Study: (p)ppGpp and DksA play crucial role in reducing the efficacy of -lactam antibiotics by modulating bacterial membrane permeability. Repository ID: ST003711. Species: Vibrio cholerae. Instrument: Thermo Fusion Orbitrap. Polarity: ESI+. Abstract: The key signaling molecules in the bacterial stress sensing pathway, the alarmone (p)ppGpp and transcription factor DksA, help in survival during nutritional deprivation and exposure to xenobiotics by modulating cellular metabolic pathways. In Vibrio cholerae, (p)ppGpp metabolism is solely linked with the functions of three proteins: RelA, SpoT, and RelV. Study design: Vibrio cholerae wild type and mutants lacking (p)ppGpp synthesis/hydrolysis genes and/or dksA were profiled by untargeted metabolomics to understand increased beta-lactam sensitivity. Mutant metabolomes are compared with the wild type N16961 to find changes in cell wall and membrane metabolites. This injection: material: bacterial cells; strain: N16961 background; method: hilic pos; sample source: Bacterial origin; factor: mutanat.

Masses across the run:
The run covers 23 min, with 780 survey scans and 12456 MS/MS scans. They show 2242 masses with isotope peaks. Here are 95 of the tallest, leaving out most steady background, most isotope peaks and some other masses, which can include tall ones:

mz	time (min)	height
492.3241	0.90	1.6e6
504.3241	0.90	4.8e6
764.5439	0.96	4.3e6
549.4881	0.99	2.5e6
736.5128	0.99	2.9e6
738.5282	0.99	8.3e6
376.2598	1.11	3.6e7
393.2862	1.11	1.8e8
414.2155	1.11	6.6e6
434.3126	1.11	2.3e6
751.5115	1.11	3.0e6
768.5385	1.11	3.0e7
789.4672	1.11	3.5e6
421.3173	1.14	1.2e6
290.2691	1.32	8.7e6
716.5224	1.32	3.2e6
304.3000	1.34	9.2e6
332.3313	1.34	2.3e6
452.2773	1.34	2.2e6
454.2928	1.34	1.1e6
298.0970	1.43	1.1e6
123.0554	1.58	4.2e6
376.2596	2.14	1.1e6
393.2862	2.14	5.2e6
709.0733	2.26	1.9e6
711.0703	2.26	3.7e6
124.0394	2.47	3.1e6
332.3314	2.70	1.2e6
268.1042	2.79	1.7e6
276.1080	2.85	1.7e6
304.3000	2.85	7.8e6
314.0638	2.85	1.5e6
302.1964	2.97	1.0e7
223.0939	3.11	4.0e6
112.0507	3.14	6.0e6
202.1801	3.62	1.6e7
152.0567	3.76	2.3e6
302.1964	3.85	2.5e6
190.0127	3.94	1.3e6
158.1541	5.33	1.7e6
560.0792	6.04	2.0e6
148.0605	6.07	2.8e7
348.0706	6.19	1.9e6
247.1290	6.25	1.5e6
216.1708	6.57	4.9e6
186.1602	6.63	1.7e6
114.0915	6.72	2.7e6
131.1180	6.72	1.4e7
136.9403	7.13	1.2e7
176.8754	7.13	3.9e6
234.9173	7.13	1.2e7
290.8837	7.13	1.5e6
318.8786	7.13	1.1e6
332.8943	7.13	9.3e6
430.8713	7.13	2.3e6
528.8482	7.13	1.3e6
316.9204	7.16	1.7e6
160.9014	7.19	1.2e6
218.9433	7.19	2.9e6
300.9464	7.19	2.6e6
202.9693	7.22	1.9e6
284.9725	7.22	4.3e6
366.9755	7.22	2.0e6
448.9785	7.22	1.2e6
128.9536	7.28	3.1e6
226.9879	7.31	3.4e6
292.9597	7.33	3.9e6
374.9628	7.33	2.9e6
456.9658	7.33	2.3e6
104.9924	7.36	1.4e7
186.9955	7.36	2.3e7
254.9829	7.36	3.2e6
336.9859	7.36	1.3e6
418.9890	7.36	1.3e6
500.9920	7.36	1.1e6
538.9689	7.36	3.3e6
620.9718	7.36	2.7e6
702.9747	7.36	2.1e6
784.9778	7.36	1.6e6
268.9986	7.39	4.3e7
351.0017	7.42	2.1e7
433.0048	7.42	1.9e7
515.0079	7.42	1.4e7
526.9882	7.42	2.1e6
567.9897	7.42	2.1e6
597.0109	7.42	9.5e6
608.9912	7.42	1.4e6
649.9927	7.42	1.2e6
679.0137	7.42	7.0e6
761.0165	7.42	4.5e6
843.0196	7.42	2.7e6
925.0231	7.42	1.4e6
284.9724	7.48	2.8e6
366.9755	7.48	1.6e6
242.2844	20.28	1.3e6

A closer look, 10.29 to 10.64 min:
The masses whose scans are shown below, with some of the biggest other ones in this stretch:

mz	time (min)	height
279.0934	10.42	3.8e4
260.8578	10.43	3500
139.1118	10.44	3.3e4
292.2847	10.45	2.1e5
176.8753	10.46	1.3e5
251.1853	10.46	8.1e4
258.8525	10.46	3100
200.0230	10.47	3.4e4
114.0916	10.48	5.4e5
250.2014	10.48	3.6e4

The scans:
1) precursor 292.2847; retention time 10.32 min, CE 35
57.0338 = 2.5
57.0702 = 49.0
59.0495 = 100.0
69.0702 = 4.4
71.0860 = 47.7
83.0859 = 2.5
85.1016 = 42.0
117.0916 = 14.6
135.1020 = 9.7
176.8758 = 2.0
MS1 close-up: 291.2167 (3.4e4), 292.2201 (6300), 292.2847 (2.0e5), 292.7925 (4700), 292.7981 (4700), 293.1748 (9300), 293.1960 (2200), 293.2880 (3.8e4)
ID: Likely formula C16H34O3 ([M+NH4]+, ion C16H38NO3+). Estimated probability 0.95.
Peak formulas, by exact mass:
  m/z 135.1020 C6H15O3+
  m/z 117.0916 C6H13O2+
  m/z 85.1016 C6H13+
  m/z 71.0860 C5H11+
  m/z 69.0702 C5H9+
  m/z 59.0495 C3H7O+
  m/z 57.0702 C4H9+

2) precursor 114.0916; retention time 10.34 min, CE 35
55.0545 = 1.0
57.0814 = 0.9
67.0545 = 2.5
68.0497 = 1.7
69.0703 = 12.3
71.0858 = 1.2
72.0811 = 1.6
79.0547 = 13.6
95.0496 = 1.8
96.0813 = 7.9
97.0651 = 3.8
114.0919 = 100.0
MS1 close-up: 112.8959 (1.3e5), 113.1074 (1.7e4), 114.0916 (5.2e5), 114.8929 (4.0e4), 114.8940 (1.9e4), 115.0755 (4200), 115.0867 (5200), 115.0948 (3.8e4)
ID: The ion is C6H12NO+. May be an in-source fragment. Estimated probability 1.00.
Peak formulas, by exact mass:
  m/z 114.0919 C6H12NO+ precursor
  m/z 97.0651 C6H9O+ loss of NH3
  m/z 96.0813 C6H10N+ loss of H2O
  m/z 79.0547 C6H7+ loss of H2O + NH3
  m/z 72.0811 C4H10N+ loss of C2H2O
  m/z 71.0858 C5H11+ loss of HNCO
  m/z 69.0703 C5H9+ loss of CH3NO
  m/z 68.0497 C4H6N+ loss of C2H6O
  m/z 67.0545 C5H7+ loss of CH5NO
  m/z 55.0545 C4H7+ loss of C2H5NO

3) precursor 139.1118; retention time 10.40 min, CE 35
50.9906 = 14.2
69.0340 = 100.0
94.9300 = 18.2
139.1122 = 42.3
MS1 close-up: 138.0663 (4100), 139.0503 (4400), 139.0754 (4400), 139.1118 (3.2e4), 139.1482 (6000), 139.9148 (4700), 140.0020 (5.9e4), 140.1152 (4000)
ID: The ion is C9H15O+. Estimated probability 1.00.
Peak formulas, by exact mass:
  m/z 139.1122 C9H15O+ precursor
  m/z 69.0340 C4H5O+ loss of C5H10
Ranked candidates for C9H14O [M+H]+:
  0.37 Isophorone, CC1=CC(=O)CC(C)(C)C1
  0.63 other

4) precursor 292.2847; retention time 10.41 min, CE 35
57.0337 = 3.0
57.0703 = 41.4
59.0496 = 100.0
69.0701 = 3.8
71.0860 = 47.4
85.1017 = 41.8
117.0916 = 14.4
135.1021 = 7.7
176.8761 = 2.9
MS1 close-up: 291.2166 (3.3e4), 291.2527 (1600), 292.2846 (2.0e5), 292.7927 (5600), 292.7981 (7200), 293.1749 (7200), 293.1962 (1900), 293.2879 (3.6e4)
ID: Likely formula C16H34O3 ([M+NH4]+, ion C16H38NO3+). Estimated probability 0.95.
Peak formulas, by exact mass:
  m/z 135.1021 C6H15O3+
  m/z 117.0916 C6H13O2+
  m/z 85.1017 C6H13+
  m/z 71.0860 C5H11+
  m/z 59.0496 C3H7O+
  m/z 57.0703 C4H9+

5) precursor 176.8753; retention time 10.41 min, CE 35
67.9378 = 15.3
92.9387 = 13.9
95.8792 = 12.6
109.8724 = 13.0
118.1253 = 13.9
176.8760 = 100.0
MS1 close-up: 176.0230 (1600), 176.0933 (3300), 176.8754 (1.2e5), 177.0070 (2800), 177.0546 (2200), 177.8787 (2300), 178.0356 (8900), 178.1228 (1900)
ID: Reads as inorganic or metal-containing ion. Estimated probability 0.65.

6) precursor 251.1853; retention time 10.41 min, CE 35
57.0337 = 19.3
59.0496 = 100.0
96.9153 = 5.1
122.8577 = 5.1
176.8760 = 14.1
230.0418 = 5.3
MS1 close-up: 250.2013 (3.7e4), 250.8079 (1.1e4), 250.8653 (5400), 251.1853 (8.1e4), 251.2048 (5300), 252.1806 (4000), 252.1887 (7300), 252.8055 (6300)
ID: [M+H]+ of C12H26O5; best candidate, uncertain: Tetrapropylene glycol, CC(O)COC(C)COC(C)COC(C)CO. Estimated probability 0.53. Likely class: Organooxygen compounds.
Peak formulas, by exact mass:
  m/z 59.0496 C3H7O+
  m/z 57.0337 C3H5O+
Ranked candidates for C12H26O5 [M+H]+:
  0.53 Tetrapropylene glycol, CC(O)COC(C)COC(C)COC(C)CO
  0.06 CC(O)COC(C)COCC(C)OCC(C)O
  0.05 1-[2-[2-(2-hydroxypropoxy)propoxy]propoxy]propan-2-ol, CC(O)COCC(C)OCC(C)OCC(C)O
  0.05 CC(O)COCC(C)OC(C)COCC(C)O
  0.05 3-[3-[3-(3-hydroxypropoxy)propoxy]propoxy]propan-1-ol, OCCCOCCCOCCCOCCCO
  0.26 other

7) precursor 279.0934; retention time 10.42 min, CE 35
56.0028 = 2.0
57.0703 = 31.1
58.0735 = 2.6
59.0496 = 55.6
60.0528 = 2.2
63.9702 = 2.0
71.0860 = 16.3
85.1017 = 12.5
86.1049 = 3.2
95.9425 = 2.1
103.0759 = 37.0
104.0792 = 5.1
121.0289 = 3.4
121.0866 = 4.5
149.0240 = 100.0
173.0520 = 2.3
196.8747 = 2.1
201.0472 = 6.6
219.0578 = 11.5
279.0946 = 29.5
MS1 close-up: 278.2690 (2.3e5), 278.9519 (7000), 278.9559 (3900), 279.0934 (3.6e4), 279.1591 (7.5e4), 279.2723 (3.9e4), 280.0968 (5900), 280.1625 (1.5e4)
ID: Ion formula probably C18H16OP+. Much of the strong signal is not assigned to this ion. The spectrum may be mixed.

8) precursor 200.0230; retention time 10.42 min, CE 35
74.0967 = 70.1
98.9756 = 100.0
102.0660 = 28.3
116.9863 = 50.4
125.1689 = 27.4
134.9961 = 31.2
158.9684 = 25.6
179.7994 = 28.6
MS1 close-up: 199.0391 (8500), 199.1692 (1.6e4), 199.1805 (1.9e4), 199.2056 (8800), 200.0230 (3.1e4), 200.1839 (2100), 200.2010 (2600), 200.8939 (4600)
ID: Reads as inorganic or metal-containing ion. This scan alone may not settle the call. Estimated probability 0.78.

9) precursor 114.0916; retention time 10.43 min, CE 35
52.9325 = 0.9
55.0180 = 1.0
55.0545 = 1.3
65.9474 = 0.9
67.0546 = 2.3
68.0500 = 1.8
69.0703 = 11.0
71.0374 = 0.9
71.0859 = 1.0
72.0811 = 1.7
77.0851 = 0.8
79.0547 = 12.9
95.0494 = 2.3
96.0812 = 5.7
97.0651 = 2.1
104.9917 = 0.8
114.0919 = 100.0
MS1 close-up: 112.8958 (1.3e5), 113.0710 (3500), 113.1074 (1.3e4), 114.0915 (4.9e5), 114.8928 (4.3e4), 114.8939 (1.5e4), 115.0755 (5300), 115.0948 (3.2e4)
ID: The ion is C6H12NO+. Estimated probability 1.00.
Peak formulas, by exact mass:
  m/z 114.0919 C6H12NO+ precursor
  m/z 97.0651 C6H9O+ loss of NH3
  m/z 96.0812 C6H10N+ loss of H2O
  m/z 79.0547 C6H7+ loss of H2O + NH3
  m/z 72.0811 C4H10N+ loss of C2H2O
  m/z 71.0859 C5H11+ loss of HNCO
  m/z 69.0703 C5H9+ loss of CH3NO
  m/z 68.0500 C4H6N+ loss of C2H6O
  m/z 67.0546 C5H7+ loss of CH5NO
  m/z 55.0545 C4H7+ loss of C2H5NO
  m/z 55.0180 C3H3O+ loss of C3H9N

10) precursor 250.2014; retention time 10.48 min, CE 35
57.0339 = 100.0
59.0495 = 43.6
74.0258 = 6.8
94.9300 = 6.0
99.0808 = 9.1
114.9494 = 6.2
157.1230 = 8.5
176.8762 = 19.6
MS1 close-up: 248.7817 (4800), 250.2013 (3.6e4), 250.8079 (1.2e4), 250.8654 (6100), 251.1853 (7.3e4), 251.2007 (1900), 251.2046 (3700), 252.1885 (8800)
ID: Ion formula probably C12H28NO4+. Estimated probability 0.67.
Peak formulas, by exact mass:
  m/z 157.1230 C9H17O2+
  m/z 99.0808 C6H11O+
  m/z 59.0495 C3H7O+
  m/z 57.0339 C3H5O+
Ranked candidates for C12H24O4 [M+NH4]+:
  0.31 C=CCOCC(C)OCC(C)OCC(C)O
  0.05 2-[2-(2-prop-2-enoxypropoxy)propoxy]propan-1-ol, C=CCOC(C)COC(C)COC(C)CO
  0.64 other

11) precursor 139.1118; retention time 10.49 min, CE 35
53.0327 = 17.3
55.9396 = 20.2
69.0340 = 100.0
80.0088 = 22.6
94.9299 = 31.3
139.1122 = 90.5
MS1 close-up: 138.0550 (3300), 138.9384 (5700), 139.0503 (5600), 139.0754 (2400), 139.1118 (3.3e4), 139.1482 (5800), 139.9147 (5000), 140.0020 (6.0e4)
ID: The ion is C9H15O+. Estimated probability 0.95.
Peak formulas, by exact mass:
  m/z 139.1122 C9H15O+ precursor
  m/z 69.0340 C4H5O+ loss of C5H10
Ranked candidates for C9H14O [M+H]+:
  0.37 Isophorone, CC1=CC(=O)CC(C)(C)C1
  0.63 other

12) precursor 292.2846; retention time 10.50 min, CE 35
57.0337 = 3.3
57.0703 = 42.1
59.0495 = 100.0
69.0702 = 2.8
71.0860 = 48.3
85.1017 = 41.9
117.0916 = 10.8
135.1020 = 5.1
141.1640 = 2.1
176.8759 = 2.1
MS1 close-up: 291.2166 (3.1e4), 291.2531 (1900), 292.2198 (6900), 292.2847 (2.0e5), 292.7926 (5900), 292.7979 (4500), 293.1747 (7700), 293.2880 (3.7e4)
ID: Likely formula C16H34O3 ([M+NH4]+, ion C16H38NO3+). Estimated probability 0.95.
Peak formulas, by exact mass:
  m/z 135.1020 C6H15O3+
  m/z 117.0916 C6H13O2+
  m/z 85.1017 C6H13+
  m/z 71.0860 C5H11+
  m/z 59.0495 C3H7O+
  m/z 57.0703 C4H9+

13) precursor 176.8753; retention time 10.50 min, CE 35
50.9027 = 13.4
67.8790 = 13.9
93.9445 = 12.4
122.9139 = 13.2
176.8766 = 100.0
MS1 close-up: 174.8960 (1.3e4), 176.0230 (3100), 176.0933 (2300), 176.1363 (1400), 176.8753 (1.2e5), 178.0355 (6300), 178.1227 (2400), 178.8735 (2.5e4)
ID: Reads as inorganic or metal-containing ion. Estimated probability 0.65.

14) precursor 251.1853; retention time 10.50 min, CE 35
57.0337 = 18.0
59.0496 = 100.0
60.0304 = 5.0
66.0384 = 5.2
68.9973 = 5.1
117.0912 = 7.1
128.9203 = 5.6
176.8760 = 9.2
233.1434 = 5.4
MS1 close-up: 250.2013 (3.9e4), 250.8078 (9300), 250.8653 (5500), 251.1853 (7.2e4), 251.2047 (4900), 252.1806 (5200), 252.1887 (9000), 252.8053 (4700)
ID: [M+H]+ of C12H26O5; best candidate, uncertain: Tetrapropylene glycol, CC(O)COC(C)COC(C)COC(C)CO. Estimated probability 0.53. Likely class: Organooxygen compounds.
Peak formulas, by exact mass:
  m/z 117.0912 C6H13O2+
  m/z 68.9973 C3HO2+
  m/z 59.0496 C3H7O+
  m/z 57.0337 C3H5O+
Ranked candidates for C12H26O5 [M+H]+:
  0.53 Tetrapropylene glycol, CC(O)COC(C)COC(C)COC(C)CO
  0.06 CC(O)COC(C)COCC(C)OCC(C)O
  0.05 1-[2-[2-(2-hydroxypropoxy)propoxy]propoxy]propan-2-ol, CC(O)COCC(C)OCC(C)OCC(C)O
  0.05 CC(O)COCC(C)OC(C)COCC(C)O
  0.05 3-[3-[3-(3-hydroxypropoxy)propoxy]propoxy]propan-1-ol, OCCCOCCCOCCCOCCCO
  0.26 other

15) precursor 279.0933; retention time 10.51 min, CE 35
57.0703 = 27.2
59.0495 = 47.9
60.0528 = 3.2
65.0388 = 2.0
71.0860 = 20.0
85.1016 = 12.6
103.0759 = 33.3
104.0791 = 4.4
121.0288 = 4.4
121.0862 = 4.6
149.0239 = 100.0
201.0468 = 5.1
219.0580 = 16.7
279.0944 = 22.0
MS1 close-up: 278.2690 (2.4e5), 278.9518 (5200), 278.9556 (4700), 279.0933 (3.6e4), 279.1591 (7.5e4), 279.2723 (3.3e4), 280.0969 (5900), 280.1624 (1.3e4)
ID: Ion formula probably C18H16OP+. Much of the strong signal is not assigned to this ion. The spectrum may be mixed.

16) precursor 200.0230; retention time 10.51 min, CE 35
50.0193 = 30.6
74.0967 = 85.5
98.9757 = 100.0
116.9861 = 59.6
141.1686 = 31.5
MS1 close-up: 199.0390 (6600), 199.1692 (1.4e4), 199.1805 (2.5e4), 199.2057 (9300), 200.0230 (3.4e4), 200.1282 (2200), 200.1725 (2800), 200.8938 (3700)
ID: Reads as inorganic or metal-containing ion. This scan alone may not settle the call. Estimated probability 0.78.

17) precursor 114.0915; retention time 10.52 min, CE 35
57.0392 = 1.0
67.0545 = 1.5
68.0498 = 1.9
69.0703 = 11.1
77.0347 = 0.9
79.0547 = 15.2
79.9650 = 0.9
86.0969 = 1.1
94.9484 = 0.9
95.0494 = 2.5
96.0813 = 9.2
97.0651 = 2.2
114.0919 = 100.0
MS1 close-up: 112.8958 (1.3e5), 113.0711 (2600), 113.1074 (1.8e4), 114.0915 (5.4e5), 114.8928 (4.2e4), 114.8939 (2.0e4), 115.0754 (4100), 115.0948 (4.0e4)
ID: [M+H]+, C6H11NO, O=C1CCCCCN1, Caprolactam [level 2] Ambiguous: Cyclohexanone oxime (ON=C1CCCCC1) fits too. (Organoheterocyclic compounds / Lactams).
Peak formulas, by exact mass:
  m/z 114.0919 C6H12NO+ precursor
  m/z 97.0651 C6H9O+ loss of NH3
  m/z 96.0813 C6H10N+ loss of H2O
  m/z 86.0969 C5H12N+ loss of CO
  m/z 79.0547 C6H7+ loss of H2O + NH3
  m/z 69.0703 C5H9+ loss of CH3NO
  m/z 68.0498 C4H6N+ loss of C2H6O
  m/z 67.0545 C5H7+ loss of CH5NO

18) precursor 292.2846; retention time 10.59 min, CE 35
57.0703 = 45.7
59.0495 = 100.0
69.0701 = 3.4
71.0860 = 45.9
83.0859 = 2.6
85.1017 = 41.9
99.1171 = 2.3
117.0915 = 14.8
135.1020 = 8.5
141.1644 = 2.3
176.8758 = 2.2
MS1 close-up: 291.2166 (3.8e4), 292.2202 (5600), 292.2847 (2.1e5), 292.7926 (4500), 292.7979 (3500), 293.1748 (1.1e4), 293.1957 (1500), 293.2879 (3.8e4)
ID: Likely formula C16H34O3 ([M+NH4]+, ion C16H38NO3+). Estimated probability 0.95.
Peak formulas, by exact mass:
  m/z 135.1020 C6H15O3+
  m/z 117.0915 C6H13O2+
  m/z 85.1017 C6H13+
  m/z 71.0860 C5H11+
  m/z 59.0495 C3H7O+
  m/z 57.0703 C4H9+

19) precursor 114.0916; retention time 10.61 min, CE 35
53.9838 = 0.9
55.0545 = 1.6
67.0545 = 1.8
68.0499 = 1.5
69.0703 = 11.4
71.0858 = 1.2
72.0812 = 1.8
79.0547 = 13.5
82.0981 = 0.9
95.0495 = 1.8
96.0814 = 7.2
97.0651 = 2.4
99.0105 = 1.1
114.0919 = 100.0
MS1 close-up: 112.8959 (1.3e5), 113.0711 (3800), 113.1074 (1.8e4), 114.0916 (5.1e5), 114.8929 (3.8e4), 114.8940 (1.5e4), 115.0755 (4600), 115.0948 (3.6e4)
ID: The ion is C6H12NO+. Estimated probability 1.00.
Peak formulas, by exact mass:
  m/z 114.0919 C6H12NO+ precursor
  m/z 97.0651 C6H9O+ loss of NH3
  m/z 96.0814 C6H10N+ loss of H2O
  m/z 79.0547 C6H7+ loss of H2O + NH3
  m/z 72.0812 C4H10N+ loss of C2H2O
  m/z 71.0858 C5H11+ loss of HNCO
  m/z 69.0703 C5H9+ loss of CH3NO
  m/z 68.0499 C4H6N+ loss of C2H6O
  m/z 67.0545 C5H7+ loss of CH5NO
  m/z 55.0545 C4H7+ loss of C2H5NO

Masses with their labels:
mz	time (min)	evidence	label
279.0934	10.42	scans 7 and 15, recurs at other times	tentatively C18H16OP+ (the spectrum may be mixed) (perhaps background, or a peak's tail)
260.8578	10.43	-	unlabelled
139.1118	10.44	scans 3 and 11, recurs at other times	C9H15O+ (perhaps background, or a peak's tail)
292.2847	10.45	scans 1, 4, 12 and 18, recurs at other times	probably C16H34O3 [M+NH4]+ (perhaps background, or a peak's tail)
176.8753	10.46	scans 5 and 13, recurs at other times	probably an inorganic or metal-containing ion (perhaps background, or a peak's tail)
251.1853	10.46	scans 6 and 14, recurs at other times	tentatively Tetrapropylene glycol, C12H26O5 [M+H]+, usually a lab contaminant (perhaps background, or a peak's tail)
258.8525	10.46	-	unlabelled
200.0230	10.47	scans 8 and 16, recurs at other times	probably an inorganic or metal-containing ion (perhaps background, or a peak's tail)
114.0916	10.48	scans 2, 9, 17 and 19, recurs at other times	putatively Caprolactam or an isomer, C6H11NO [M+H]+, usually a lab contaminant (perhaps background, or a peak's tail)
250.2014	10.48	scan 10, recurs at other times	tentatively C12H28NO4+ (perhaps background, or a peak's tail)